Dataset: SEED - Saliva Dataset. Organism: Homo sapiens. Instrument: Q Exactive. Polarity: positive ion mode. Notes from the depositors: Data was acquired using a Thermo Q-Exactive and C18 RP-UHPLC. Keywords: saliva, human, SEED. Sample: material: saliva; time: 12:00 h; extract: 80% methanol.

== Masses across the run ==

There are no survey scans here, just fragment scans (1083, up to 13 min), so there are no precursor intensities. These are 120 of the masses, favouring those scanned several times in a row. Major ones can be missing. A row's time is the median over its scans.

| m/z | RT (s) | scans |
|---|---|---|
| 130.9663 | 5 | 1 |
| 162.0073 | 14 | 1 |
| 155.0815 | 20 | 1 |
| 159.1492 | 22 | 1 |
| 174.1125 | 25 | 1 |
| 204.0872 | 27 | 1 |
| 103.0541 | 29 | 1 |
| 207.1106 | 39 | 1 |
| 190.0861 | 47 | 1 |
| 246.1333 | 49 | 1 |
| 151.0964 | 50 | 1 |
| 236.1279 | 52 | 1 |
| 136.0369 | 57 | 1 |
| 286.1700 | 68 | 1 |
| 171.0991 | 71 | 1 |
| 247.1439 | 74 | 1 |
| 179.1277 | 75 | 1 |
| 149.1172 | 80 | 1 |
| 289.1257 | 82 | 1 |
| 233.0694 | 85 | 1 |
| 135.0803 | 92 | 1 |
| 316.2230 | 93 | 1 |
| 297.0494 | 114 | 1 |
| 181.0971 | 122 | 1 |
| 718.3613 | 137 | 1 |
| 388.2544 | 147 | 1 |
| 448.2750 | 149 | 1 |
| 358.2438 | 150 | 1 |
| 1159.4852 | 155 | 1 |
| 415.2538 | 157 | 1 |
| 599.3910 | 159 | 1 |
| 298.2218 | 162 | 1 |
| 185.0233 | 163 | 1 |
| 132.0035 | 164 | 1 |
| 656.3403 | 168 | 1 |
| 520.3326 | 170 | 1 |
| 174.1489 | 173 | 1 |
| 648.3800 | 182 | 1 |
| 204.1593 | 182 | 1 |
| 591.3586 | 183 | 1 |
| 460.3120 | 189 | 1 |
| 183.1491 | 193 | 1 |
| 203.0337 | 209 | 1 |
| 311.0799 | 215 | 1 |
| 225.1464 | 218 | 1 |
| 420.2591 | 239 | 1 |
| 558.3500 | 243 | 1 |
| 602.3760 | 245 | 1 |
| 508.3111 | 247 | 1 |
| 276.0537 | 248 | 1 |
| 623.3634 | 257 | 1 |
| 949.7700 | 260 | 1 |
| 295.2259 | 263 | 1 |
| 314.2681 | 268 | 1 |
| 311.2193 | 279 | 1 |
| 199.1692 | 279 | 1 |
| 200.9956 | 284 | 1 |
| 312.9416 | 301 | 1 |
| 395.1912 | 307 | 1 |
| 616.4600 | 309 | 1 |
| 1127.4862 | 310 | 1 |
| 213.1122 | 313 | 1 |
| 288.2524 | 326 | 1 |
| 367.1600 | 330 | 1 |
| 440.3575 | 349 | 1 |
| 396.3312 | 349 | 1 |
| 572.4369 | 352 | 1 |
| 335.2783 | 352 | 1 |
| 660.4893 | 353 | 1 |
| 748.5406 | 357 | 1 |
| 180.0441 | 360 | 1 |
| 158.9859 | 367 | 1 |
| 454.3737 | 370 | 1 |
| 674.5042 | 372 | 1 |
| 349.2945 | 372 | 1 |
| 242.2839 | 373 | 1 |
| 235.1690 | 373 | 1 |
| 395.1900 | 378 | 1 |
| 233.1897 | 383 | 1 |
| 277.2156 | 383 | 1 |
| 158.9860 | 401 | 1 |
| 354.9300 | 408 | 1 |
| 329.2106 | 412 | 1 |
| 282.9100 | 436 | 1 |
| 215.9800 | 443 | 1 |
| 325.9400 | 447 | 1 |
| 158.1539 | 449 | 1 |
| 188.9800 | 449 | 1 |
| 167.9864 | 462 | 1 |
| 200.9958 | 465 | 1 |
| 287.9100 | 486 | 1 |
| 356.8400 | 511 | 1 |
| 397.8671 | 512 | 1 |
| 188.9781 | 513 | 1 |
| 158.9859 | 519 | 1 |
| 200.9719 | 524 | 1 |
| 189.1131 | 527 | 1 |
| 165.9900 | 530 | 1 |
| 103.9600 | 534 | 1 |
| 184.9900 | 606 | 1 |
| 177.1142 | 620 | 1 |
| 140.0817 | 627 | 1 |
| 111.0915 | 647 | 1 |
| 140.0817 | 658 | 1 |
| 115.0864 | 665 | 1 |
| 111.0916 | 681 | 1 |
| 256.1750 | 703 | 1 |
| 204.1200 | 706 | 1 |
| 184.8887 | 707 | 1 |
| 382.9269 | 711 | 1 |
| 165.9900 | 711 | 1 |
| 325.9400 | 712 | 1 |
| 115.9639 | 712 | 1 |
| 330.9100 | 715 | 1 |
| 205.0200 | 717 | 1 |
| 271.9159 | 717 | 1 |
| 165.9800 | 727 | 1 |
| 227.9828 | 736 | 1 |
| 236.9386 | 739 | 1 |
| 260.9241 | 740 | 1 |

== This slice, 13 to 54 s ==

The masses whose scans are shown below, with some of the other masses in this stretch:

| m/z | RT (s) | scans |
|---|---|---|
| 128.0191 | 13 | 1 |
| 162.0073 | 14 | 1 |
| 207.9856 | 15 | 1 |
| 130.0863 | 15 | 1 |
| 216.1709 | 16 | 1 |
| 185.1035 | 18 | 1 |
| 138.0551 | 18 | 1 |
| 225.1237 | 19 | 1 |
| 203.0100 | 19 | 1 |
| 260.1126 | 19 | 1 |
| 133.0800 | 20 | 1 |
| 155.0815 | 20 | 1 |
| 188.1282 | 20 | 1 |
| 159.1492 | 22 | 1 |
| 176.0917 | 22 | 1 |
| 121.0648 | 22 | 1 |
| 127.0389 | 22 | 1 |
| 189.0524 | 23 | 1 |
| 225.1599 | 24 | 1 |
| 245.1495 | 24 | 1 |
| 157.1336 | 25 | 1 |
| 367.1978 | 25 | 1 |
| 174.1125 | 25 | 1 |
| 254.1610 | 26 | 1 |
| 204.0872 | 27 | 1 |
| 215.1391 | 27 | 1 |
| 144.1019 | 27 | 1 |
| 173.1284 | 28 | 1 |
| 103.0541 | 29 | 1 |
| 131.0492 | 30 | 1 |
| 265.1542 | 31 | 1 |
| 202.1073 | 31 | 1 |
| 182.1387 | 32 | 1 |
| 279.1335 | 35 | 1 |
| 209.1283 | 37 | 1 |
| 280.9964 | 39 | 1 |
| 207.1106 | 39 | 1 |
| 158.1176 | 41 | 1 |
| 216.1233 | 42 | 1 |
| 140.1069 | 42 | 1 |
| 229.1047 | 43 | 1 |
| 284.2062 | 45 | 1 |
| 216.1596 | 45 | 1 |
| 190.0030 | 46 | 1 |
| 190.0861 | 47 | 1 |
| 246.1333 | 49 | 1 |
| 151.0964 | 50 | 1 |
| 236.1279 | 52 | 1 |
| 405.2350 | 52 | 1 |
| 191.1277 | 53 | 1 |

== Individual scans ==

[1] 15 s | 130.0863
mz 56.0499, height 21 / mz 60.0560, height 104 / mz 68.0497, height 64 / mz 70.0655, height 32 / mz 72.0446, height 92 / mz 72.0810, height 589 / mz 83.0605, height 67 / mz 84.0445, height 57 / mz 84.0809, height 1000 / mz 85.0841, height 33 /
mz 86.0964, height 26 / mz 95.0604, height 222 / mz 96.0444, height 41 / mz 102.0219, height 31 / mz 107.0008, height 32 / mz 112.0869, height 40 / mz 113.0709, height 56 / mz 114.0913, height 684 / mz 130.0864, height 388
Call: C6H12NO2+; most likely C6H11NO2 as [M+H]+. No structure assigned. Class: Carboxylic acids and derivatives.
Structure candidates for C6H11NO2 [M+H]+, most likely first: Pipecolic acid, O=C(O)C1CCCCN1 (16%); 2-iminohexanoic acid, CCCCC(=N)C(=O)O (4%); not listed (80%)
Peak formulas, by exact mass: 68.0497 = C4H6N+; 72.0446 = C3H6NO+; 72.0810 = C4H10N+; 84.0445 = C4H6NO+; 84.0809 = C5H10N+; 96.0444 = C5H6NO+; 130.0864 = precursor

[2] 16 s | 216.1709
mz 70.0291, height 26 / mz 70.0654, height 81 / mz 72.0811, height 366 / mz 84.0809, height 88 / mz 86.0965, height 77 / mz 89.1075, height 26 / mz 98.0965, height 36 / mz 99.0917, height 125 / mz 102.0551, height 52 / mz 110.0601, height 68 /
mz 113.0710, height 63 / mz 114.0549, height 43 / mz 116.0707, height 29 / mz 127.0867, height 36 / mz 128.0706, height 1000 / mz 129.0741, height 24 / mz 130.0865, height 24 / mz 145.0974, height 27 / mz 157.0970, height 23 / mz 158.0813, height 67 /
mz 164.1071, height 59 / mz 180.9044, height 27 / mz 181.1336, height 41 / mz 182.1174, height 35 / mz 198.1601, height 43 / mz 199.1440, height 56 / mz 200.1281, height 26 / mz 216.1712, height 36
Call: Ion formula probably C10H22N3O2+.
Peak formulas, by exact mass: 70.0654 = C4H8N+; 72.0811 = C4H10N+; 84.0809 = C5H10N+; 86.0965 = C5H12N+; 99.0917 = C5H11N2+; 102.0551 = C4H8NO2+; 110.0601 = C6H8NO+; 113.0710 = C5H9N2O+; 114.0549 = C5H8NO2+; 128.0706 = C6H10NO2+; 181.1336 = C10H17N2O+; 198.1601 = C10H20N3O+; 199.1440 = C10H19N2O2+; 216.1712 = precursor

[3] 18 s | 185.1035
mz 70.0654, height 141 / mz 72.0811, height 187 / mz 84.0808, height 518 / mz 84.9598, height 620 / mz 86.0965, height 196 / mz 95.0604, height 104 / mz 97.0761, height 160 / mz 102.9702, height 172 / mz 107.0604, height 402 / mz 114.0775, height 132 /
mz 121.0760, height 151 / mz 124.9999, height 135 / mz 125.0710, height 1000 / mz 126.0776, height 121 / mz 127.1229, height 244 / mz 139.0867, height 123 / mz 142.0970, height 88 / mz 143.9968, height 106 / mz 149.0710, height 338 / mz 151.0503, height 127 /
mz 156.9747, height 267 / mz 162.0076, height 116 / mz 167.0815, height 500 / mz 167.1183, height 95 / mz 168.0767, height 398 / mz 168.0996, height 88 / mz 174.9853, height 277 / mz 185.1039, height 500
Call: C7H13N4O2+; most likely C7H12N4O2 as [M+H]+. No structure assigned.

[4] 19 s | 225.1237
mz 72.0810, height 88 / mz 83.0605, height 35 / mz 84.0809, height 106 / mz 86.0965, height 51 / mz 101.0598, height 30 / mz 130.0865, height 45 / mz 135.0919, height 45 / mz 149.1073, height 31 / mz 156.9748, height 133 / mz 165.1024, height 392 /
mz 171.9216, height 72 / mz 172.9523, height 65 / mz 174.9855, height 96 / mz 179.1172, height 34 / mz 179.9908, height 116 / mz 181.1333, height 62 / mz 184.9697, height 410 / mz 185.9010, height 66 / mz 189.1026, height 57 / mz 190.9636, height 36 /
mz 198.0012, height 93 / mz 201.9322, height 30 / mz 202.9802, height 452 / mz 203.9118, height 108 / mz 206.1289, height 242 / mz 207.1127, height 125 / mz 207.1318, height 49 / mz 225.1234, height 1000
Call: Ion formula probably C11H17N2O3+. This scan alone may not settle the call.

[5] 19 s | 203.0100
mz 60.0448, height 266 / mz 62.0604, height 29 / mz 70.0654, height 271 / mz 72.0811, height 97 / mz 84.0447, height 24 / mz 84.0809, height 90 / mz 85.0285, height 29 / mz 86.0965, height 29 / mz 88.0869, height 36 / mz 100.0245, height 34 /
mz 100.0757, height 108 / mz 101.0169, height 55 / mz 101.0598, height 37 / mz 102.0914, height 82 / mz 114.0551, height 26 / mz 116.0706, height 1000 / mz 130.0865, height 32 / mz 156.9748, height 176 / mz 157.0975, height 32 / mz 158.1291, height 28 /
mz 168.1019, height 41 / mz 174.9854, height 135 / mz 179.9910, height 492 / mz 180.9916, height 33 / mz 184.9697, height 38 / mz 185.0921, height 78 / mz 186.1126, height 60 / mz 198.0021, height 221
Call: No formula scored well. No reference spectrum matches.

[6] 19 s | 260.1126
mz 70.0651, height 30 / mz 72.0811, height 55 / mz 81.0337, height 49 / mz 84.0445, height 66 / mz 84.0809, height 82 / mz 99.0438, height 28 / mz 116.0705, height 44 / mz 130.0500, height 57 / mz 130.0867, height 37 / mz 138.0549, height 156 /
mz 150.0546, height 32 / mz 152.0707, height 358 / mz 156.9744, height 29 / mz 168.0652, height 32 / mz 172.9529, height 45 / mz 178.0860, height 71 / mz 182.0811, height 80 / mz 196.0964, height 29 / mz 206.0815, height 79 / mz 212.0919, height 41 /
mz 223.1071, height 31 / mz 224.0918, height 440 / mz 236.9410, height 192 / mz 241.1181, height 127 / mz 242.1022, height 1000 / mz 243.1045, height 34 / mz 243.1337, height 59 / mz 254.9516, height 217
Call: C11H18NO6+; most likely C11H17NO6 as [M+H]+. No structure assigned.
Peak formulas, by exact mass: 72.0811 = C4H10N+; 81.0337 = C5H5O+; 84.0445 = C4H6NO+; 84.0809 = C5H10N+; 116.0705 = C5H10NO2+; 130.0500 = C5H8NO3+; 138.0549 = C7H8NO2+; 152.0707 = C8H10NO2+; 178.0860 = C10H12NO2+; 182.0811 = C9H12NO3+; 206.0815 = C11H12NO3+; 212.0919 = C10H14NO4+; 224.0918 = C11H14NO4+; 242.1022 = C11H16NO5+

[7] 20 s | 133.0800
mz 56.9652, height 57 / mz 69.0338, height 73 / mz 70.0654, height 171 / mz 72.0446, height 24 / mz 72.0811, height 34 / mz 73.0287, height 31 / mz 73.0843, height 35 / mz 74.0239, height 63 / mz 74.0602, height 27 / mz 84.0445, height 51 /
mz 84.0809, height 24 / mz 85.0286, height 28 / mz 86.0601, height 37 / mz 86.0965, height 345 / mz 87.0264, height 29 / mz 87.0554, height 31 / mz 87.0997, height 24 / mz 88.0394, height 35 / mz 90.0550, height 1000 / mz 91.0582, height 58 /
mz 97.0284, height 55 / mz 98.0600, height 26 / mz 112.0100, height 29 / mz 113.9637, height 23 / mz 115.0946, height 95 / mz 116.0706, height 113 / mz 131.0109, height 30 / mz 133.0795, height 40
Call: Tentatively Creatine, CN(CC(=O)O)C(=N)N (C4H9N3O2, [M+H]+). Class: Carboxylic acids and derivatives. What was isolated is the M+1 isotope of that ion.

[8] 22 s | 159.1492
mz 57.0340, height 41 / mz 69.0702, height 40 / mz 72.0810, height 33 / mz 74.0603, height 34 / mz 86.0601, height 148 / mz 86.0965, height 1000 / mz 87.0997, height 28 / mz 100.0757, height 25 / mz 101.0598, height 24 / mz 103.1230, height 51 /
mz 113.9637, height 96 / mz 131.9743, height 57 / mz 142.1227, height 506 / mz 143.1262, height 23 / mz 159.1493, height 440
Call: C3:0 Cadaverine, C8H18N2O, [M+H]+, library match (level 2). SMILES CCC(=O)NCCCCCN.
Peak formulas, by exact mass: 57.0340 = C3H5O+; 69.0702 = C5H9+; 74.0603 = C3H8NO+; 86.0601 = C4H8NO+ from *CNC(=O)CC; 86.0965 = C5H12N+ from *CCCCCN; 103.1230 = C5H15N2+ from *NCCCCCN; 142.1227 = C8H16NO+; 159.1493 = precursor

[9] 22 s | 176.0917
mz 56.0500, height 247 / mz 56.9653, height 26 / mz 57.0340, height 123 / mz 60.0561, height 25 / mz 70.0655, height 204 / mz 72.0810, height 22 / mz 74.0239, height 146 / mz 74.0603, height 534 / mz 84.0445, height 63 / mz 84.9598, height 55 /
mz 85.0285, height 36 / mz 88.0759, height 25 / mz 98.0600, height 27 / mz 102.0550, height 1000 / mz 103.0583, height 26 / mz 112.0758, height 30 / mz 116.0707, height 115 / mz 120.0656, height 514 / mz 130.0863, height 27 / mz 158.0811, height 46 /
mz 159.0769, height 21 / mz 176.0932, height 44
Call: C7H14NO4+; most likely C7H13NO4 as [M+H]+. No structure assigned. Class: Carboxylic acids and derivatives.
Peak formulas, by exact mass: 56.0500 = C3H6N+; 57.0340 = C3H5O+; 70.0655 = C4H8N+; 74.0239 = C2H4NO2+; 74.0603 = C3H8NO+; 84.0445 = C4H6NO+; 102.0550 = C4H8NO2+; 116.0707 = C5H10NO2+; 120.0656 = C4H10NO3+; 158.0811 = C7H12NO3+; 176.0932 = precursor

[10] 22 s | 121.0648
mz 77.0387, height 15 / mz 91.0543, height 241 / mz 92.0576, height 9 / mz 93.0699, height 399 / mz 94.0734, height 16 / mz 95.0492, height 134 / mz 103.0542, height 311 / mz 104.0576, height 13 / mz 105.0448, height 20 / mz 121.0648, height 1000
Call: Ion formula C8H9O+; adduct and structure open.
Peak formulas, by exact mass: 91.0543 = C7H7+; 93.0699 = C7H9+; 95.0492 = C6H7O+; 103.0542 = C8H7+; 121.0648 = precursor

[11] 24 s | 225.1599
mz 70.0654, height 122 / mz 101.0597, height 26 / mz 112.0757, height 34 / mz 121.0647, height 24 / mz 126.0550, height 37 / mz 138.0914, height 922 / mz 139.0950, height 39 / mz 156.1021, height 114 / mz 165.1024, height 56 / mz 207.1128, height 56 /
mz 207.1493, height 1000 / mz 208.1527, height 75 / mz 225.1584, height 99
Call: Ion formula C12H21N2O2+; adduct and structure open.
Peak formulas, by exact mass: 70.0654 = C4H8N+; 138.0914 = C8H12NO+; 156.1021 = C8H14NO2+; 165.1024 = C9H13N2O+; 207.1493 = C12H19N2O+; 225.1584 = precursor

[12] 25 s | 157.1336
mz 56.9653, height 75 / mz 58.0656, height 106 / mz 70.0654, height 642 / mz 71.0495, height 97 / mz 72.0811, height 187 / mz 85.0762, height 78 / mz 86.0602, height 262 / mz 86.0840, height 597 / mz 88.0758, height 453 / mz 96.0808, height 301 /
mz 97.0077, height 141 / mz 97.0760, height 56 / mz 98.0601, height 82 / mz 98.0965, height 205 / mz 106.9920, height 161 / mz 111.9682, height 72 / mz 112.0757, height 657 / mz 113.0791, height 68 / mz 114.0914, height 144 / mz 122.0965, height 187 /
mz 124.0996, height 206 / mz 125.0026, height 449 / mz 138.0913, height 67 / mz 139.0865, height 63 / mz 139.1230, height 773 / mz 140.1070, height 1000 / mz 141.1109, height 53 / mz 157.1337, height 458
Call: C8H17N2O+; most likely C8H16N2O as [M+H]+. No structure assigned.
Peak formulas, by exact mass: 58.0656 = C3H8N+; 70.0654 = C4H8N+; 71.0495 = C4H7O+; 72.0811 = C4H10N+; 85.0762 = C4H9N2+; 86.0602 = C4H8NO+; 88.0758 = C4H10NO+; 96.0808 = C6H10N+; 97.0760 = C5H9N2+; 98.0601 = C5H8NO+; 98.0965 = C6H12N+; 112.0757 = C6H10NO+; 114.0914 = C6H12NO+; 122.0965 = C8H12N+; 139.1230 = C8H15N2+; 140.1070 = C8H14NO+; 157.1337 = precursor

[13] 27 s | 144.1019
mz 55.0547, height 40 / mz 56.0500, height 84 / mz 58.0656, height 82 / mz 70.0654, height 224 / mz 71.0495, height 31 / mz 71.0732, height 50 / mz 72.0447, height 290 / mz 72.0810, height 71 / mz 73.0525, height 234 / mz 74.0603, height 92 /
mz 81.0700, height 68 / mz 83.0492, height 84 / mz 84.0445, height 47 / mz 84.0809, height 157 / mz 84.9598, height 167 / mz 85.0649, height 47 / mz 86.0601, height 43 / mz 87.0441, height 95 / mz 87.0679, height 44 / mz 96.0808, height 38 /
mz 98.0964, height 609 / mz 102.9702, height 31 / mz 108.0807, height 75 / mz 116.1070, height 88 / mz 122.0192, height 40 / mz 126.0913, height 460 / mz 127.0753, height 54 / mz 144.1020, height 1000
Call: Ion formula C7H14NO2+; adduct and structure open.
Peak formulas, by exact mass: 55.0547 = C4H7+; 56.0500 = C3H6N+; 58.0656 = C3H8N+; 70.0654 = C4H8N+; 71.0495 = C4H7O+; 72.0447 = C3H6NO+; 72.0810 = C4H10N+; 74.0603 = C3H8NO+; 81.0700 = C6H9+; 83.0492 = C5H7O+; 84.0445 = C4H6NO+; 84.0809 = C5H10N+; 85.0649 = C5H9O+; 86.0601 = C4H8NO+; 87.0441 = C4H7O2+; 96.0808 = C6H10N+; 98.0964 = C6H12N+; 108.0807 = C7H10N+; 116.1070 = C6H14NO+; 126.0913 = C7H12NO+; 127.0753 = C7H11O2+; 144.1020 = precursor

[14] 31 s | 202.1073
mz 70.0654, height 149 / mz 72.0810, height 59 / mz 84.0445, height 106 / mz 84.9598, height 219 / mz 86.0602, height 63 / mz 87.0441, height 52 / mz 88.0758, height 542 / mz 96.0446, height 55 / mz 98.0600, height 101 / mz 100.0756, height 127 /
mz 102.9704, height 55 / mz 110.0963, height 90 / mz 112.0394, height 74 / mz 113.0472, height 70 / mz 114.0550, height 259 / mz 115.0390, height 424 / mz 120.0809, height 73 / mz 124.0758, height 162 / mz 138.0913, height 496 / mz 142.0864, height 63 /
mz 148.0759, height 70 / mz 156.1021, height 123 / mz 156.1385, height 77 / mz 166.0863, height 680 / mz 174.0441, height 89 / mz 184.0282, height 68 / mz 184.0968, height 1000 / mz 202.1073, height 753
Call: Ion formula C9H16NO4+; adduct and structure open.
Peak formulas, by exact mass: 70.0654 = C4H8N+; 72.0810 = C4H10N+; 84.0445 = C4H6NO+; 86.0602 = C4H8NO+; 87.0441 = C4H7O2+; 88.0758 = C4H10NO+; 96.0446 = C5H6NO+; 98.0600 = C5H8NO+; 100.0756 = C5H10NO+; 110.0963 = C7H12N+; 112.0394 = C5H6NO2+; 114.0550 = C5H8NO2+; 115.0390 = C5H7O3+; 120.0809 = C8H10N+; 124.0758 = C7H10NO+; 138.0913 = C8H12NO+; 142.0864 = C7H12NO2+; 148.0759 = C9H10NO+; 156.1021 = C8H14NO2+; 166.0863 = C9H12NO2+; 184.0968 = C9H14NO3+; 202.1073 = precursor

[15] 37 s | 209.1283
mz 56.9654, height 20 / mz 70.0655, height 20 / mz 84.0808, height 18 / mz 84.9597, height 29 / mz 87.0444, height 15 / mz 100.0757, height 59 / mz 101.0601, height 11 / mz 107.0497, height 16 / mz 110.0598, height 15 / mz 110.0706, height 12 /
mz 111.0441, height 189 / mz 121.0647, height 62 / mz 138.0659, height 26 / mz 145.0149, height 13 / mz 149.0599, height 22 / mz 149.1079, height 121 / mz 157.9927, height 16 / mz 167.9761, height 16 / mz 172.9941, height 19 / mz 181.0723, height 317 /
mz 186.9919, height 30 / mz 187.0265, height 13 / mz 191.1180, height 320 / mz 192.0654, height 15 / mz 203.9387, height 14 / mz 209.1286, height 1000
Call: Ion formula C11H17N2O2+; adduct and structure open.
Peak formulas, by exact mass: 70.0655 = C4H8N+; 84.0808 = C5H10N+; 87.0444 = C4H7O2+; 100.0757 = C5H10NO+; 107.0497 = C7H7O+; 110.0598 = C6H8NO+; 111.0441 = C6H7O2+; 121.0647 = C8H9O+; 149.0599 = C9H9O2+; 149.1079 = C9H13N2+; 191.1180 = C11H15N2O+; 209.1286 = precursor

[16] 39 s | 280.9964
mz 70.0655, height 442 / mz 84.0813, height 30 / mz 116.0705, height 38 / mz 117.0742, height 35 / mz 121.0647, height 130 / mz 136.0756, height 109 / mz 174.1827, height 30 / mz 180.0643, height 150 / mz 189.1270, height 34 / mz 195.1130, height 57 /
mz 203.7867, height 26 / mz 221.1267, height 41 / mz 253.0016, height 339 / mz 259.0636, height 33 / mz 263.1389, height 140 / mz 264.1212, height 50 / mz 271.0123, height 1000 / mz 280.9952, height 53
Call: Mass differences fit CO to 253.0016. By mass alone: 70.0655 C4H8N+. Often a marker: 70.0655 (proline immonium); isomers are possible. No formula scored well. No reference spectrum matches.

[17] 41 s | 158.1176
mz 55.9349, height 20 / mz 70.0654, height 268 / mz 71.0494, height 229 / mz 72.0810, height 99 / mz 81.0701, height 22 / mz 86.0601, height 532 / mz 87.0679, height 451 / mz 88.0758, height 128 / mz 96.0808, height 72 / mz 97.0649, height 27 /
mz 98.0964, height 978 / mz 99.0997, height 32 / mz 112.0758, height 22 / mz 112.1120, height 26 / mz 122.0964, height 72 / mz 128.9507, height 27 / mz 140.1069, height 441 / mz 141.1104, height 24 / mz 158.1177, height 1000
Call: C8H16NO2+; most likely C8H15NO2 as [M+H]+. No structure assigned.
Peak formulas, by exact mass: 70.0654 = C4H8N+; 71.0494 = C4H7O+; 72.0810 = C4H10N+; 86.0601 = C4H8NO+; 88.0758 = C4H10NO+; 96.0808 = C6H10N+; 98.0964 = C6H12N+; 122.0964 = C8H12N+; 140.1069 = C8H14NO+; 158.1177 = precursor

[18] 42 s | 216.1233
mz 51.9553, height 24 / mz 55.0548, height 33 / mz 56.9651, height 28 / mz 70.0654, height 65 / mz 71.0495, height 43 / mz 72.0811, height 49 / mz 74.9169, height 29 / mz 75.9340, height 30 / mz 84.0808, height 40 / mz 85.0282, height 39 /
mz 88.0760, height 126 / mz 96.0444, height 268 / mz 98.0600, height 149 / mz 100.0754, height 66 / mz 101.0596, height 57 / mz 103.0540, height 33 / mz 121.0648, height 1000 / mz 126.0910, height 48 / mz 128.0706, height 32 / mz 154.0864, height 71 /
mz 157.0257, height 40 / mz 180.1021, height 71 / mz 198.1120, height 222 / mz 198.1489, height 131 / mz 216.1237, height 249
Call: C10H18NO4+; most likely C10H17NO4 as [M+H]+. No structure assigned.
Structure candidates for C10H17NO4 [M+H]+, most likely first: CC(O)C(C)C(=O)N1CCCC1C(=O)O (in silico) (6%); 3-methyl-2-(4-oxopentanoylamino)butanoic acid, CC(=O)CCC(=O)NC(C(=O)O)C(C)C (6%); not listed (88%)
Peak formulas, by exact mass: 70.0654 = C4H8N+; 71.0495 = C4H7O+; 72.0811 = C4H10N+; 88.0760 = C4H10NO+; 96.0444 = C5H6NO+; 98.0600 = C5H8NO+; 100.0754 = C5H10NO+; 101.0596 = C5H9O2+; 121.0648 = C8H9O+; 126.0910 = C7H12NO+; 154.0864 = C8H12NO2+; 180.1021 = C10H14NO2+; 198.1120 = C10H16NO3+; 216.1237 = precursor

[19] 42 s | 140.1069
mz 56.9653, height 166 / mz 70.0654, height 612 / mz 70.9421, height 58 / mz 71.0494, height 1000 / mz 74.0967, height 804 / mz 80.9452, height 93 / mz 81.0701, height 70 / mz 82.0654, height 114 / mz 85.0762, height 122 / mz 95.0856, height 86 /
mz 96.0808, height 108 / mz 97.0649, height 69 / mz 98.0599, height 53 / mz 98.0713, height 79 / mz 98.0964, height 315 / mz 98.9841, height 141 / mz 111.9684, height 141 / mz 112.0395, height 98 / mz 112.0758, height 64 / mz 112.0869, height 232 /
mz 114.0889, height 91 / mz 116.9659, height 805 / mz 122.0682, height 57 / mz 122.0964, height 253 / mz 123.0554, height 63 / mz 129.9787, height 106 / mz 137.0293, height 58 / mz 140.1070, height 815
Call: Elutes with scan 17, and together they fit one molecule, C8H15NO2, as [M+H]+ there and [M+H-H2O]+ here. So this ion is probably C8H14NO+.
Peak formulas, by exact mass: 70.0654 = C4H8N+; 71.0494 = C4H7O+; 74.0967 = C4H12N+; 81.0701 = C6H9+; 82.0654 = C5H8N+; 95.0856 = C7H11+; 96.0808 = C6H10N+; 97.0649 = C6H9O+; 98.0599 = C5H8NO+; 98.0964 = C6H12N+; 112.0758 = C6H10NO+; 122.0964 = C8H12N+; 140.1070 = precursor

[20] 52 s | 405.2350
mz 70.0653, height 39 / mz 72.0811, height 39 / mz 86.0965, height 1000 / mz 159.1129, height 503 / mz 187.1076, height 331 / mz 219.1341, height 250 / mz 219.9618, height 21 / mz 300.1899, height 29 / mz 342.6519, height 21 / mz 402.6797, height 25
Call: C17H33N4O7+; most likely C17H32N4O7 as [M+H]+. No structure assigned. Class: Polypeptides.
Structure candidates for C17H32N4O7 [M+H]+, most likely first: CC(C)CC(NC(=O)C(NC(=O)C(N)CO)C(C)C)C(=O)NC(CO)C(=O)O (44%); CCC(C)C(NC(=O)C(NC(=O)C(N)CO)C(C)C)C(=O)NC(CO)C(=O)O (in silico) (4%); not listed (52%)
Peak formulas, by exact mass: 86.0965 = C5H12N+; 159.1129 = C7H15N2O2+; 187.1076 = C8H15N2O3+; 219.1341 = C9H19N2O4+

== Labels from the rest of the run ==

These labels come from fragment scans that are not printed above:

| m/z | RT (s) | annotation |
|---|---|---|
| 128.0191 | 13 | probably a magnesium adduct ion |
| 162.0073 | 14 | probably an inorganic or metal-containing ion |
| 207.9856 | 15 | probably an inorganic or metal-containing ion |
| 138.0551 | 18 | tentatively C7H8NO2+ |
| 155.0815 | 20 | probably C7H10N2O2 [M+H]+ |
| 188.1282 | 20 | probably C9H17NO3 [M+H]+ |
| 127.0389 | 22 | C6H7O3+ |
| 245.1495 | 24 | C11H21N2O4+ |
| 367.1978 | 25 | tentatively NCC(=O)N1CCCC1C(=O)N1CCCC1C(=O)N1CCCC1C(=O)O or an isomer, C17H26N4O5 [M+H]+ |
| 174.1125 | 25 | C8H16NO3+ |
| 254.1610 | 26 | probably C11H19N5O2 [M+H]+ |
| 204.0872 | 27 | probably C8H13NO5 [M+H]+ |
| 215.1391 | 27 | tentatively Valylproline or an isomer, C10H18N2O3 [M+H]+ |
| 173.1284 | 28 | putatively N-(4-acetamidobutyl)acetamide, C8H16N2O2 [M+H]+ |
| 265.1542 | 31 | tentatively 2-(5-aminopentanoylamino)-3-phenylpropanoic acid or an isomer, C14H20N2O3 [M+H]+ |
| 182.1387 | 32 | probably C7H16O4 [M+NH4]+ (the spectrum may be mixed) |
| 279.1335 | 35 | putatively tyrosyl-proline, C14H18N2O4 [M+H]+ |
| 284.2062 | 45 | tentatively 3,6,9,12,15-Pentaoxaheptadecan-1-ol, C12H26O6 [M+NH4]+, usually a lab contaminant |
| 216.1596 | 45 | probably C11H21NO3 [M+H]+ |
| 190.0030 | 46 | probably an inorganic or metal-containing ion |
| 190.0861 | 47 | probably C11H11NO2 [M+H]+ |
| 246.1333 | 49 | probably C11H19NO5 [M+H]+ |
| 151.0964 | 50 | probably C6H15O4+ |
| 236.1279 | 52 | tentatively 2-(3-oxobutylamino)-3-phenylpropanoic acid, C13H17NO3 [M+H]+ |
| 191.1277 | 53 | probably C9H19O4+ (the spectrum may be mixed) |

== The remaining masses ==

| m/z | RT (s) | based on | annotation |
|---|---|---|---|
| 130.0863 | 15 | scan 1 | probably C6H11NO2 [M+H]+ |
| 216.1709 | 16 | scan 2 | tentatively C10H22N3O2+ |
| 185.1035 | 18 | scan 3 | probably C7H12N4O2 [M+H]+ |
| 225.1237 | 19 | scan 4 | tentatively C11H17N2O3+ |
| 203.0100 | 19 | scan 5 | unknown |
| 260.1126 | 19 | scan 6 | probably C11H17NO6 [M+H]+ |
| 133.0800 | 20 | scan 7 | perhaps an isotope peak of C4H10N3O2+ |
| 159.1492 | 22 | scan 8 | putatively C3:0 Cadaverine, C8H18N2O [M+H]+ |
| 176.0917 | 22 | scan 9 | probably C7H13NO4 [M+H]+ |
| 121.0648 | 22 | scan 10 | C8H9O+ |
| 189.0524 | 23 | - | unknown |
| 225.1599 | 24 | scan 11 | C12H21N2O2+ |
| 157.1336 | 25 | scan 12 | probably C8H16N2O [M+H]+ |
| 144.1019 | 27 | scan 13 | C7H14NO2+ |
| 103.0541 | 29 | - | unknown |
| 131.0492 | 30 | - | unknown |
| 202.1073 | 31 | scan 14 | C9H16NO4+ |
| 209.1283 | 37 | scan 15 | C11H17N2O2+ |
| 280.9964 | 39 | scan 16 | unknown |
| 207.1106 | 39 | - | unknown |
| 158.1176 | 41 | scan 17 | probably C8H15NO2 [M+H]+ |
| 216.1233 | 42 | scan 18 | probably C10H17NO4 [M+H]+ |
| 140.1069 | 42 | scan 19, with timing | probably [M+H-H2O]+ of the molecule that gives 158.1176 (C8H15NO2) |
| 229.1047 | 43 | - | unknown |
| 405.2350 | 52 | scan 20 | probably C17H32N4O7 [M+H]+ |

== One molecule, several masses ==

- At 41 s, 2 masses probably come from one molecule, C8H15NO2: 158.1176 [M+H]+ and 140.1069 [M+H-H2O]+.